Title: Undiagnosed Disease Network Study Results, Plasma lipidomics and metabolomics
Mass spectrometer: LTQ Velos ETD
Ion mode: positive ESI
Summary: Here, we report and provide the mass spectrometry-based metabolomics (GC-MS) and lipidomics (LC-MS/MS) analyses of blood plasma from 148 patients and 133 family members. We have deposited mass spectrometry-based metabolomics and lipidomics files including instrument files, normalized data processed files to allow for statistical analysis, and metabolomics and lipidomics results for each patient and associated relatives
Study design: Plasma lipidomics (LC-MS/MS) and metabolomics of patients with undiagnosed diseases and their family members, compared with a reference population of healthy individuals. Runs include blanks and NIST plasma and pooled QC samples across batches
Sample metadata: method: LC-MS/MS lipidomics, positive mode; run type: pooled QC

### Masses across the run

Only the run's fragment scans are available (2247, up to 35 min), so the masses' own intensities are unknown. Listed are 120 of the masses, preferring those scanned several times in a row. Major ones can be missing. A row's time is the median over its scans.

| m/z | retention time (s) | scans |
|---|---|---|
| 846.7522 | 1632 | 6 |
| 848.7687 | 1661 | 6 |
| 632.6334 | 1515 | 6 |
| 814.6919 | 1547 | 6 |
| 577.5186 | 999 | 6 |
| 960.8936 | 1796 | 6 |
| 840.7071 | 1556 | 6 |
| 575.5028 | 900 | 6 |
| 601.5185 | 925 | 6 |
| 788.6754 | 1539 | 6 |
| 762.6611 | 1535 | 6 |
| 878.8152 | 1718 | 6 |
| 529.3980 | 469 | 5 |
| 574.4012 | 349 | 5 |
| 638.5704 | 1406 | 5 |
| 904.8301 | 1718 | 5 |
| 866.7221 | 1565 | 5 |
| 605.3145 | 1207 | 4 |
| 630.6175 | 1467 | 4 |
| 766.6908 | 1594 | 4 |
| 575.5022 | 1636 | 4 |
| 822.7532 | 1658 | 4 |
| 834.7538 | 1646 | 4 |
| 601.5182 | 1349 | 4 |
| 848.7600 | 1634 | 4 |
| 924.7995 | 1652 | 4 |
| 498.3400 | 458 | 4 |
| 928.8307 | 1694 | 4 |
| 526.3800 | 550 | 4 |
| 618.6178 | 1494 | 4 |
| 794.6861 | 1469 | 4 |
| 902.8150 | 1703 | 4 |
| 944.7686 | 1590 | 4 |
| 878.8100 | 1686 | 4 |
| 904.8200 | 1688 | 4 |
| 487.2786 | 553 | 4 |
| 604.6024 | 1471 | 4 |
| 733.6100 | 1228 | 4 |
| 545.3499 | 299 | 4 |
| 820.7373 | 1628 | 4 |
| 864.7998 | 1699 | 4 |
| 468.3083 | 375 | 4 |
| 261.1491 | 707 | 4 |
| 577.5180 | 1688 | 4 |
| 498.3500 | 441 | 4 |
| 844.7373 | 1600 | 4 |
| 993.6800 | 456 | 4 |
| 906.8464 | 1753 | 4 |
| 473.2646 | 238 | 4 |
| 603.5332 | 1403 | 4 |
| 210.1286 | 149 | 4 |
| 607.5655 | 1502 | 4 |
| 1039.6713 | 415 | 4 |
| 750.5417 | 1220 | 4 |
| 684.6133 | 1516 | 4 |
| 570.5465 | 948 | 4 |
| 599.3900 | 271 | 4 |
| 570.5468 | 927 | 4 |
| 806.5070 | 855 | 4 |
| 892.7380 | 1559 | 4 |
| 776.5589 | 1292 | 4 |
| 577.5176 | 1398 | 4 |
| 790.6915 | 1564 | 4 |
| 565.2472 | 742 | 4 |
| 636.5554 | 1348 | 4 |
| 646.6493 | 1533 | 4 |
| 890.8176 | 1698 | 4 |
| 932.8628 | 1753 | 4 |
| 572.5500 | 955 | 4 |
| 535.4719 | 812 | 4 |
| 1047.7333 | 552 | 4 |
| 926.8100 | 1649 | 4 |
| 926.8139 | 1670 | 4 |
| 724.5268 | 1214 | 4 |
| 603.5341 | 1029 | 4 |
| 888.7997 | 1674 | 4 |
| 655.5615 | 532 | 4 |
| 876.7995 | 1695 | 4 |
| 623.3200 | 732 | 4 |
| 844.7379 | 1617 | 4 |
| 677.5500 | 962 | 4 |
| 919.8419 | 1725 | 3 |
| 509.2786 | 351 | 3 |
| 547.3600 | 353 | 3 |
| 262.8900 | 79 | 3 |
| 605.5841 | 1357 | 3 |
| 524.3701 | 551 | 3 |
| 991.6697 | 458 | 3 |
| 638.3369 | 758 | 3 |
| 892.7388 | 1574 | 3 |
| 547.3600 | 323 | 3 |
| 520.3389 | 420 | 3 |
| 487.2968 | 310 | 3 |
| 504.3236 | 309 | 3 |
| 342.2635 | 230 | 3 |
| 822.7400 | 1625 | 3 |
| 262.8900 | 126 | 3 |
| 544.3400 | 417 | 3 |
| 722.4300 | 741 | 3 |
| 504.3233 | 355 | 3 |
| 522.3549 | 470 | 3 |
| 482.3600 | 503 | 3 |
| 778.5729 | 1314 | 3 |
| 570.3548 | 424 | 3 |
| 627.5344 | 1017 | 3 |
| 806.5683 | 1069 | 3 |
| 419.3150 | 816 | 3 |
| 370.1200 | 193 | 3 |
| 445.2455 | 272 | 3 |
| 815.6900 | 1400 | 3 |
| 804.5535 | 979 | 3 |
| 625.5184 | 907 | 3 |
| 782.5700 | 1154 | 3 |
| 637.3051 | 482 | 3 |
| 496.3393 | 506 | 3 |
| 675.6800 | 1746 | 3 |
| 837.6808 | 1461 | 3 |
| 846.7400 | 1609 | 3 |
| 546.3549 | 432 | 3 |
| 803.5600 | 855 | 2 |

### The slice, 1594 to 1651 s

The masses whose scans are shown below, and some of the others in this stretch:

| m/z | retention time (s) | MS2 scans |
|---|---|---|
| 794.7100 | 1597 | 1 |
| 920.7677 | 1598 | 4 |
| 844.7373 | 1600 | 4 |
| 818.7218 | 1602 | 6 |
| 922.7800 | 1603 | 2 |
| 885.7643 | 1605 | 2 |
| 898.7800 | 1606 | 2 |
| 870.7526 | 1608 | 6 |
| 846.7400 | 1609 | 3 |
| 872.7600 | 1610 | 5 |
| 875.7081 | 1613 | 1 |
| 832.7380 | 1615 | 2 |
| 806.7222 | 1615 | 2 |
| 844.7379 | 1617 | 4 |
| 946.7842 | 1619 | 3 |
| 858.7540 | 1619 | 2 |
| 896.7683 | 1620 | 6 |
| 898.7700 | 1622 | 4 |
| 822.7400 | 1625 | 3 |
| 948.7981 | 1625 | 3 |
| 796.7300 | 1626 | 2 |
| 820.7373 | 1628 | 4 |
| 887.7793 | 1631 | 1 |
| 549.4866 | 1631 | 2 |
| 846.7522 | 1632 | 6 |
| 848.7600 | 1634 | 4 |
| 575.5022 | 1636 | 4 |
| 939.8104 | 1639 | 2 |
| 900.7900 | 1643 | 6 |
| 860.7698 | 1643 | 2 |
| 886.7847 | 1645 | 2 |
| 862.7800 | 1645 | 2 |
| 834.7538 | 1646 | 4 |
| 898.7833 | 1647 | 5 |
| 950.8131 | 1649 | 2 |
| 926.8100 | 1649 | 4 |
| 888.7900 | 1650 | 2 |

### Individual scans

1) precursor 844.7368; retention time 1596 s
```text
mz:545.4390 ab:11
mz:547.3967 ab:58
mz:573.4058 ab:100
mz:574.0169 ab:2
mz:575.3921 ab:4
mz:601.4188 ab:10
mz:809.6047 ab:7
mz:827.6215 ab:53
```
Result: Ion formula probably C53H98NO6+. Some main peaks are unassigned, so the spectrum may be mixed.

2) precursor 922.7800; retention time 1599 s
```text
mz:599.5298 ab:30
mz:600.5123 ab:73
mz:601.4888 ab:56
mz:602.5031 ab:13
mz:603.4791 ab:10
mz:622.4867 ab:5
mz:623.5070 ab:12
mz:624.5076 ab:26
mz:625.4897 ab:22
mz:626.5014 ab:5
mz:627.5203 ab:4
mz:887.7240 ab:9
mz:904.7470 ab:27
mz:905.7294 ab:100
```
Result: Ion formula probably C59H102NO6+. What was isolated is the M+2 isotope of that ion.

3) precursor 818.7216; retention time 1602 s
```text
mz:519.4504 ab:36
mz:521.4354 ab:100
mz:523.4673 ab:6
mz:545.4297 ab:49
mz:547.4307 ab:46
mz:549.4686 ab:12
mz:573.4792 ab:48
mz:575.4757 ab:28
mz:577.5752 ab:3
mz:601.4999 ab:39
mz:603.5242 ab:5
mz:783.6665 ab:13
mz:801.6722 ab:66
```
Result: Ion formula C51H96NO6+; adduct and structure open. Some main peaks are unassigned, so the spectrum may be mixed.

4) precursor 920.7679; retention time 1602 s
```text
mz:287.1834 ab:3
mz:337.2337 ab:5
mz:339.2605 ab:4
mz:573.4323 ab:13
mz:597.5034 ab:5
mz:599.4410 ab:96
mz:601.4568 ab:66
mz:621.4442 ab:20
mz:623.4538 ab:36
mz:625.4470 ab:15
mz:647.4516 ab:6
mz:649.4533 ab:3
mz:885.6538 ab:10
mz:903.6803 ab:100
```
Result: Ion formula probably C59H102NO6+. Some main peaks are unassigned, so the spectrum may be mixed.

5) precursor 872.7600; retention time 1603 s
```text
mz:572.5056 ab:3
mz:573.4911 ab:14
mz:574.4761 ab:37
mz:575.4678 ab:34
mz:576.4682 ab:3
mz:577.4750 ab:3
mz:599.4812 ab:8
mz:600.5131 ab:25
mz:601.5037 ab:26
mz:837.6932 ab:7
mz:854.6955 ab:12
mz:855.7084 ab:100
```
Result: Ion formula C55H100NO6+; adduct and structure open. What was isolated is the M+2 isotope of that ion.

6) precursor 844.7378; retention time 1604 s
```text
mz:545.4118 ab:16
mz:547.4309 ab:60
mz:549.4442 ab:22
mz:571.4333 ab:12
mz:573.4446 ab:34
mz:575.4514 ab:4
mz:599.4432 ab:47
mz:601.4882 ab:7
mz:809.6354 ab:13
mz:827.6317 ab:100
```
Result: Ion formula probably C53H98NO6+. This scan alone may not settle the call. Some main peaks are unassigned, so the spectrum may be mixed.

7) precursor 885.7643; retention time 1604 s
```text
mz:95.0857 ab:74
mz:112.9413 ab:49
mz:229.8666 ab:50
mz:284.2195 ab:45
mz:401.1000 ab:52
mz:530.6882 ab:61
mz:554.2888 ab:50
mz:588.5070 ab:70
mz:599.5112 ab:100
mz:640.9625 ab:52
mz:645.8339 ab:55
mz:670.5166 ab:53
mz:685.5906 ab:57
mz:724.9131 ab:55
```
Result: Ion formula probably C55H101N2O6+. Another ion of the same compound would help confirm this.

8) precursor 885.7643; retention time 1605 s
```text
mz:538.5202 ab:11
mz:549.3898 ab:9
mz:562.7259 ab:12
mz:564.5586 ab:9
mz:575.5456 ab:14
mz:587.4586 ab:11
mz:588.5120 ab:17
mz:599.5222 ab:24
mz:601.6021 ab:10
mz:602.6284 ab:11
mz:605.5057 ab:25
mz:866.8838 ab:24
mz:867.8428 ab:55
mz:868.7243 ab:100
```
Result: Ion formula probably C55H101N2O6+. Another ion of the same compound would help confirm this.

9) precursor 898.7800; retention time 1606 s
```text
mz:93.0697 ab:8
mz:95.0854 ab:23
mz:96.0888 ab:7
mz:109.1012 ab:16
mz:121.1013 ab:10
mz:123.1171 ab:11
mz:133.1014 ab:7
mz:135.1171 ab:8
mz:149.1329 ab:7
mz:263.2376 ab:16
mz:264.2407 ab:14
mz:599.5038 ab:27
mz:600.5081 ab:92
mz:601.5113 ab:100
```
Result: By mass alone: 149.1329 C11H17+, 135.1171 C10H15+, 133.1014 C10H13+, 123.1171 C9H15+, 121.1013 C9H13+, 109.1012 C8H13+, 95.0854 C7H11+, 93.0697 C7H9+.

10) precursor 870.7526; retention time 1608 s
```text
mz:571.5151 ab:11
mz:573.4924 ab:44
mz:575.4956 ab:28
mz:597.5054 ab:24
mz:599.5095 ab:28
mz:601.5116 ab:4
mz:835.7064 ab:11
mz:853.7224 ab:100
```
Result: Ion formula C55H100NO6+; adduct and structure open. This scan alone may not settle the call.

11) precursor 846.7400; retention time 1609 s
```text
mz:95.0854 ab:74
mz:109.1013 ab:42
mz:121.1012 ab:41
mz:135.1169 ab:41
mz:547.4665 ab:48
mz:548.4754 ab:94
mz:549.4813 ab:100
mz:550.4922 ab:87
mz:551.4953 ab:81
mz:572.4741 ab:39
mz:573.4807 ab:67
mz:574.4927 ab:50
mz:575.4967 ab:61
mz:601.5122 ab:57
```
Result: Ion formula probably C53H98NO6+. What was isolated is the M+2 isotope of that ion.

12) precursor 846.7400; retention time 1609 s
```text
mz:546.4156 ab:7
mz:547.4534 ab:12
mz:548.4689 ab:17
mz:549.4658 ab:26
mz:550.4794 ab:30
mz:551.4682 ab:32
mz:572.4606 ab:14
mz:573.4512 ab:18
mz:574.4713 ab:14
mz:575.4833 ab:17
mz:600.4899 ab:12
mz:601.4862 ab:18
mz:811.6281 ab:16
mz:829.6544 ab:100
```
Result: Ion formula probably C53H98NO6+. What was isolated is the M+2 isotope of that ion.

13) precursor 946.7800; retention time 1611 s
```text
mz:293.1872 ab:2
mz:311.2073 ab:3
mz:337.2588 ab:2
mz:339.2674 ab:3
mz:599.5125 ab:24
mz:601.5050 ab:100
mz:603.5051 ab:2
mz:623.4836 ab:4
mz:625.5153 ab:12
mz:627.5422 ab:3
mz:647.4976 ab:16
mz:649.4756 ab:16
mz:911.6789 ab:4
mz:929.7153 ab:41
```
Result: Ion formula probably C61H104NO6+. This scan alone may not settle the call.
Annotated peaks:
  601.5050 = C38H67NO4+•

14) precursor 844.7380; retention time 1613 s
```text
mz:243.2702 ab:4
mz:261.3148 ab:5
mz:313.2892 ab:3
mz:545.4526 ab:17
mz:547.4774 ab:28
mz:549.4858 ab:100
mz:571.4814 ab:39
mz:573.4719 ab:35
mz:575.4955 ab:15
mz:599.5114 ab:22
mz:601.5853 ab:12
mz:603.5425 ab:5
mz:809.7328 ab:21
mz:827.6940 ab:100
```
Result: Ion formula C53H98NO6+; adduct and structure open. This scan alone may not settle the call.

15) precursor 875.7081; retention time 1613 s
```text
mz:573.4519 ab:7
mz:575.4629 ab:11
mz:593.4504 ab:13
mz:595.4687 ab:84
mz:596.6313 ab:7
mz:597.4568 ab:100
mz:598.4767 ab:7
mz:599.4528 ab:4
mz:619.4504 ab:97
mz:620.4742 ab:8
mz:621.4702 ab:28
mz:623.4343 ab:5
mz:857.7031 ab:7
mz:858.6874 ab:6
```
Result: Ion formula C55H96NaO6+; adduct and structure open. This scan alone may not settle the call.

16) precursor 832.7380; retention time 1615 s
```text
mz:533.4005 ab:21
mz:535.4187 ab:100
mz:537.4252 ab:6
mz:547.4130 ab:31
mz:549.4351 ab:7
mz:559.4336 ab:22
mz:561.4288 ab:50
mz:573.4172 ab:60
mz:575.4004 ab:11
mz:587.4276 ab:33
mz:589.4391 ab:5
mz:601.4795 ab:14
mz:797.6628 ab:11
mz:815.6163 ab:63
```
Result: Ion formula C52H98NO6+; adduct and structure open. This scan alone may not settle the call. Some main peaks are unassigned, so the spectrum may be mixed.

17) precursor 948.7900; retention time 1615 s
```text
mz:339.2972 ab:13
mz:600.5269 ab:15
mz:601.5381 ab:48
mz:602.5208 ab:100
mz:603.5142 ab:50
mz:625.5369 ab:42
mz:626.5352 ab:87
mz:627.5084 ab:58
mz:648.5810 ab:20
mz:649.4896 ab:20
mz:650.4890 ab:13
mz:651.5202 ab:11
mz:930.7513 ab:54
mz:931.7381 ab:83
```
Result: Ion formula probably C61H104NO6+. What was isolated is the M+2 isotope of that ion.

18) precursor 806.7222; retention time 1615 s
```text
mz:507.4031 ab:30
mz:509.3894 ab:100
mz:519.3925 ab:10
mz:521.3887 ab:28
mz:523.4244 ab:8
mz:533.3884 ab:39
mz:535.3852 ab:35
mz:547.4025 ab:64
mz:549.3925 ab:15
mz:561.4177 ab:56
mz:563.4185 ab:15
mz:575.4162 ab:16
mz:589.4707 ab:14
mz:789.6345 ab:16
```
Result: Ion formula probably C50H96NO6+. Some main peaks are unassigned, so the spectrum may be mixed.

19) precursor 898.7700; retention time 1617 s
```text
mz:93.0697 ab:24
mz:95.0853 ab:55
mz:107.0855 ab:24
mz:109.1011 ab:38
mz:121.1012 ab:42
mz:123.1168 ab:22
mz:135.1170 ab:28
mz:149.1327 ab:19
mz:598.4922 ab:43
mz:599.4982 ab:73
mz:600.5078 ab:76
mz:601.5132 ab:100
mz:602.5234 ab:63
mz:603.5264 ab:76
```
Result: By mass alone: 149.1327 C11H17+, 135.1170 C10H15+, 123.1168 C9H15+, 121.1012 C9H13+, 109.1011 C8H13+, 107.0855 C8H11+, 95.0853 C7H11+, 93.0697 C7H9+.

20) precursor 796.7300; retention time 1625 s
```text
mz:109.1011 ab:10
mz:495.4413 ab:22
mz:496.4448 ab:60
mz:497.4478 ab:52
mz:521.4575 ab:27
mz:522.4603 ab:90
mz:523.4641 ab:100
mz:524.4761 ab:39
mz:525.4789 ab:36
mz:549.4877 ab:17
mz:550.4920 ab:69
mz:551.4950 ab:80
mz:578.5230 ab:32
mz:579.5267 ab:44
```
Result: Ion formula probably C49H96NO6+. What was isolated is the M+2 isotope of that ion.

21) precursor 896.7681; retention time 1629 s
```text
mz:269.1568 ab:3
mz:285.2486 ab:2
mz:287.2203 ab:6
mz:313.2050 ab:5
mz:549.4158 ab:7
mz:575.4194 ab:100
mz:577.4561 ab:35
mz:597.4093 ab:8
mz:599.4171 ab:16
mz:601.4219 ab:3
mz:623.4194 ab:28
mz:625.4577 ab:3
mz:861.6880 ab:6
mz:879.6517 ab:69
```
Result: Ion formula probably C57H102NO6+. Some main peaks are unassigned, so the spectrum may be mixed.

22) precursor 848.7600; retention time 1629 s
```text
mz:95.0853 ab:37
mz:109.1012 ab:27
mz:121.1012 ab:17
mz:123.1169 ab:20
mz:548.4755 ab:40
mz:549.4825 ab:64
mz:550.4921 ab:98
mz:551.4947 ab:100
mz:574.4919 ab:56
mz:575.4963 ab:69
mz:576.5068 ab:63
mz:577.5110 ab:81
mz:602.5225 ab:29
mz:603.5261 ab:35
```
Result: Ion formula C53H100NO6+; adduct and structure open. What was isolated is the M+2 isotope of that ion.

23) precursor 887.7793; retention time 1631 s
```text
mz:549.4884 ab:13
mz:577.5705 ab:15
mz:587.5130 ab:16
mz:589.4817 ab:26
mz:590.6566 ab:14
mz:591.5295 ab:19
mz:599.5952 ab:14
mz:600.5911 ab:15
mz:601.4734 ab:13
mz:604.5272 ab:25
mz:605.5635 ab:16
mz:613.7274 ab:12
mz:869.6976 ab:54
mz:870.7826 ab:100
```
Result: Ion formula probably C55H103N2O6+. Another ion of the same compound would help confirm this.
Annotated peaks:
  870.7826 = C55H102N2O5+•
  605.5635 = C38H73N2O3+
  600.5911 = C37H78NO4+
  599.5952 = C38H79O4+
  591.5295 = C33H71N2O6+
  589.4817 = C37H65O5+
  577.5705 = C42H73+
  549.4884 = C35H65O4+

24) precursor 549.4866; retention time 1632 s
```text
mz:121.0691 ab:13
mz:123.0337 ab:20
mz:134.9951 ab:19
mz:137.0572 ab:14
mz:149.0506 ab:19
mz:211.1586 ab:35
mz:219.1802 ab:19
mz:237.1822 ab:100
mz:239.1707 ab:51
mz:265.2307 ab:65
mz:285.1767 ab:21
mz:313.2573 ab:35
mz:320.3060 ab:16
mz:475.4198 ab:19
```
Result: Ion formula C35H65O4+; adduct and structure open. This scan alone may not settle the call. Some main peaks are unassigned, so the spectrum may be mixed.

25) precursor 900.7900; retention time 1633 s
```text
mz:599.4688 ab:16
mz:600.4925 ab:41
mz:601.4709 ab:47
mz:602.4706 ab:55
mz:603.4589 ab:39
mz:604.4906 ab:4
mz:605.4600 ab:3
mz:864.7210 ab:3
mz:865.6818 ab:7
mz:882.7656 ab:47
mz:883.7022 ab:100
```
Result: Ion formula probably C57H104NO6+. What was isolated is the M+2 isotope of that ion.

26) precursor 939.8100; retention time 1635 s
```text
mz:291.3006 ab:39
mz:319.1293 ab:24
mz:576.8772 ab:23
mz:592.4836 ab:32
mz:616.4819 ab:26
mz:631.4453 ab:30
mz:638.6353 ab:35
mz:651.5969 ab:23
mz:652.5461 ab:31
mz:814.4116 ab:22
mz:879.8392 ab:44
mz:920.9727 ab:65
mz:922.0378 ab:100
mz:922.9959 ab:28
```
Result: Ion formula probably C59H107N2O6+. Another ion of the same compound would help confirm this.

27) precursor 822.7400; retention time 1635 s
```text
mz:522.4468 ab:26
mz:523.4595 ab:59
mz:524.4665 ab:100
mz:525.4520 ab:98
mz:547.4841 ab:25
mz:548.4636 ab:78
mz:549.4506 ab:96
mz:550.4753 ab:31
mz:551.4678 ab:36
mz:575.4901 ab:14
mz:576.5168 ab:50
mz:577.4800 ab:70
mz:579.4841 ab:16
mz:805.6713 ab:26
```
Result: Ion formula probably C51H98NO6+. What was isolated is the M+2 isotope of that ion.

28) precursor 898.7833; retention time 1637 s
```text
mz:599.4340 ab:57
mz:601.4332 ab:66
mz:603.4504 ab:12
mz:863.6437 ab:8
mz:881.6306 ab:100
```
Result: Ion formula probably C57H104NO6+. This scan alone may not settle the call. Some main peaks are unassigned, so the spectrum may be mixed.

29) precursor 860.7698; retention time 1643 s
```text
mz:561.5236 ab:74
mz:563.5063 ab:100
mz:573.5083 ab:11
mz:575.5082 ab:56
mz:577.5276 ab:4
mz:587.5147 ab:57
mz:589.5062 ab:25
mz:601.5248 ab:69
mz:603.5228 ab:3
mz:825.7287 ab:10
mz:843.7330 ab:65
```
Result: Ion formula C54H102NO6+; adduct and structure open. This scan alone may not settle the call.

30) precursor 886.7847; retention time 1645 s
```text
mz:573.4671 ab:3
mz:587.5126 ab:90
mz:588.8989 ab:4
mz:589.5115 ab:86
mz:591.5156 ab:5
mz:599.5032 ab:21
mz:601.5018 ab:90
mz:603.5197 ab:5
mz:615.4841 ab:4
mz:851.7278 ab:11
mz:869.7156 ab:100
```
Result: Ion formula probably C56H104NO6+.

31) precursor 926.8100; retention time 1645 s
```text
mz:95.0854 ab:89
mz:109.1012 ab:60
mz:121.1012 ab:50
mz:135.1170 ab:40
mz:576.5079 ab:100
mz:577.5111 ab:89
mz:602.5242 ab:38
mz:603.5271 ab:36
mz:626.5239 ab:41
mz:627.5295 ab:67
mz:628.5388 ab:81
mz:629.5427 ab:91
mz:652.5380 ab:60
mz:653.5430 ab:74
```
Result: Ion formula C59H106NO6+; adduct and structure open. What was isolated is the M+2 isotope of that ion.

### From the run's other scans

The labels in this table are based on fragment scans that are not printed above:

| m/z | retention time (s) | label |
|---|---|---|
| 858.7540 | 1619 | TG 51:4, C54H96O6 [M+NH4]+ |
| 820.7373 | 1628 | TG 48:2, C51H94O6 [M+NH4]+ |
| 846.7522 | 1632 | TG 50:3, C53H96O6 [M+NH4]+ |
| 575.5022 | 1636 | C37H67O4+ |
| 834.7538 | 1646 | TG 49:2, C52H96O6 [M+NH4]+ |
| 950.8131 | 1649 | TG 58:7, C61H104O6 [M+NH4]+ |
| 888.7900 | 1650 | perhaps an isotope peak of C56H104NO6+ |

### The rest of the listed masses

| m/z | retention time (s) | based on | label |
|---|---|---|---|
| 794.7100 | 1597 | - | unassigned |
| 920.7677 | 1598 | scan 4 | tentatively C59H102NO6+ (the spectrum may be mixed) |
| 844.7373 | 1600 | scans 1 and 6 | tentatively C53H98NO6+ (the spectrum may be mixed) |
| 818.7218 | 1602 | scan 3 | probably C51H96NO6+ (the spectrum may be mixed) |
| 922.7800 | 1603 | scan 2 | perhaps an isotope peak of C59H102NO6+ |
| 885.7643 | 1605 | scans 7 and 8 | tentatively C55H101N2O6+ |
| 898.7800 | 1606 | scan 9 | unassigned |
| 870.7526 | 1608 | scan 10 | probably C55H100NO6+ |
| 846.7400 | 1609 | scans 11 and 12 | perhaps an isotope peak of C53H98NO6+ |
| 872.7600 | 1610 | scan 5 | perhaps an isotope peak of C55H100NO6+ |
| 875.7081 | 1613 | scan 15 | probably C55H96NaO6+ |
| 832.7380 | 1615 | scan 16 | probably C52H98NO6+ (the spectrum may be mixed) |
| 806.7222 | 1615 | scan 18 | tentatively C50H96NO6+ (the spectrum may be mixed) |
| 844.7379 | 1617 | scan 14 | probably C53H98NO6+ |
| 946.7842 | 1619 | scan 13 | tentatively C61H104NO6+ |
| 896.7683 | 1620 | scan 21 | tentatively C57H102NO6+ (the spectrum may be mixed) |
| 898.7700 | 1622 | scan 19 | unassigned |
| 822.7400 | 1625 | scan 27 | perhaps an isotope peak of C51H98NO6+ |
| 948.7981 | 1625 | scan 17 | perhaps an isotope peak of C61H104NO6+ |
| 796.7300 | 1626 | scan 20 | perhaps an isotope peak of C49H96NO6+ |
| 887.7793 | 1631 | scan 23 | tentatively C55H103N2O6+ |
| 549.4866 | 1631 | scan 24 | probably C35H65O4+ (the spectrum may be mixed) |
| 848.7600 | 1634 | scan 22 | perhaps an isotope peak of C53H100NO6+ |
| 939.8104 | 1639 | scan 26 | tentatively C59H107N2O6+ |
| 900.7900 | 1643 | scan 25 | perhaps an isotope peak of C57H104NO6+ |
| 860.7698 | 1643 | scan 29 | probably C54H102NO6+ |
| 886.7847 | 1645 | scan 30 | tentatively C56H104NO6+ |
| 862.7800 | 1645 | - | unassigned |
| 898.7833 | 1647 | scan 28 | tentatively C57H104NO6+ (the spectrum may be mixed) |
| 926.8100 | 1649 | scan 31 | perhaps an isotope peak of C59H106NO6+ |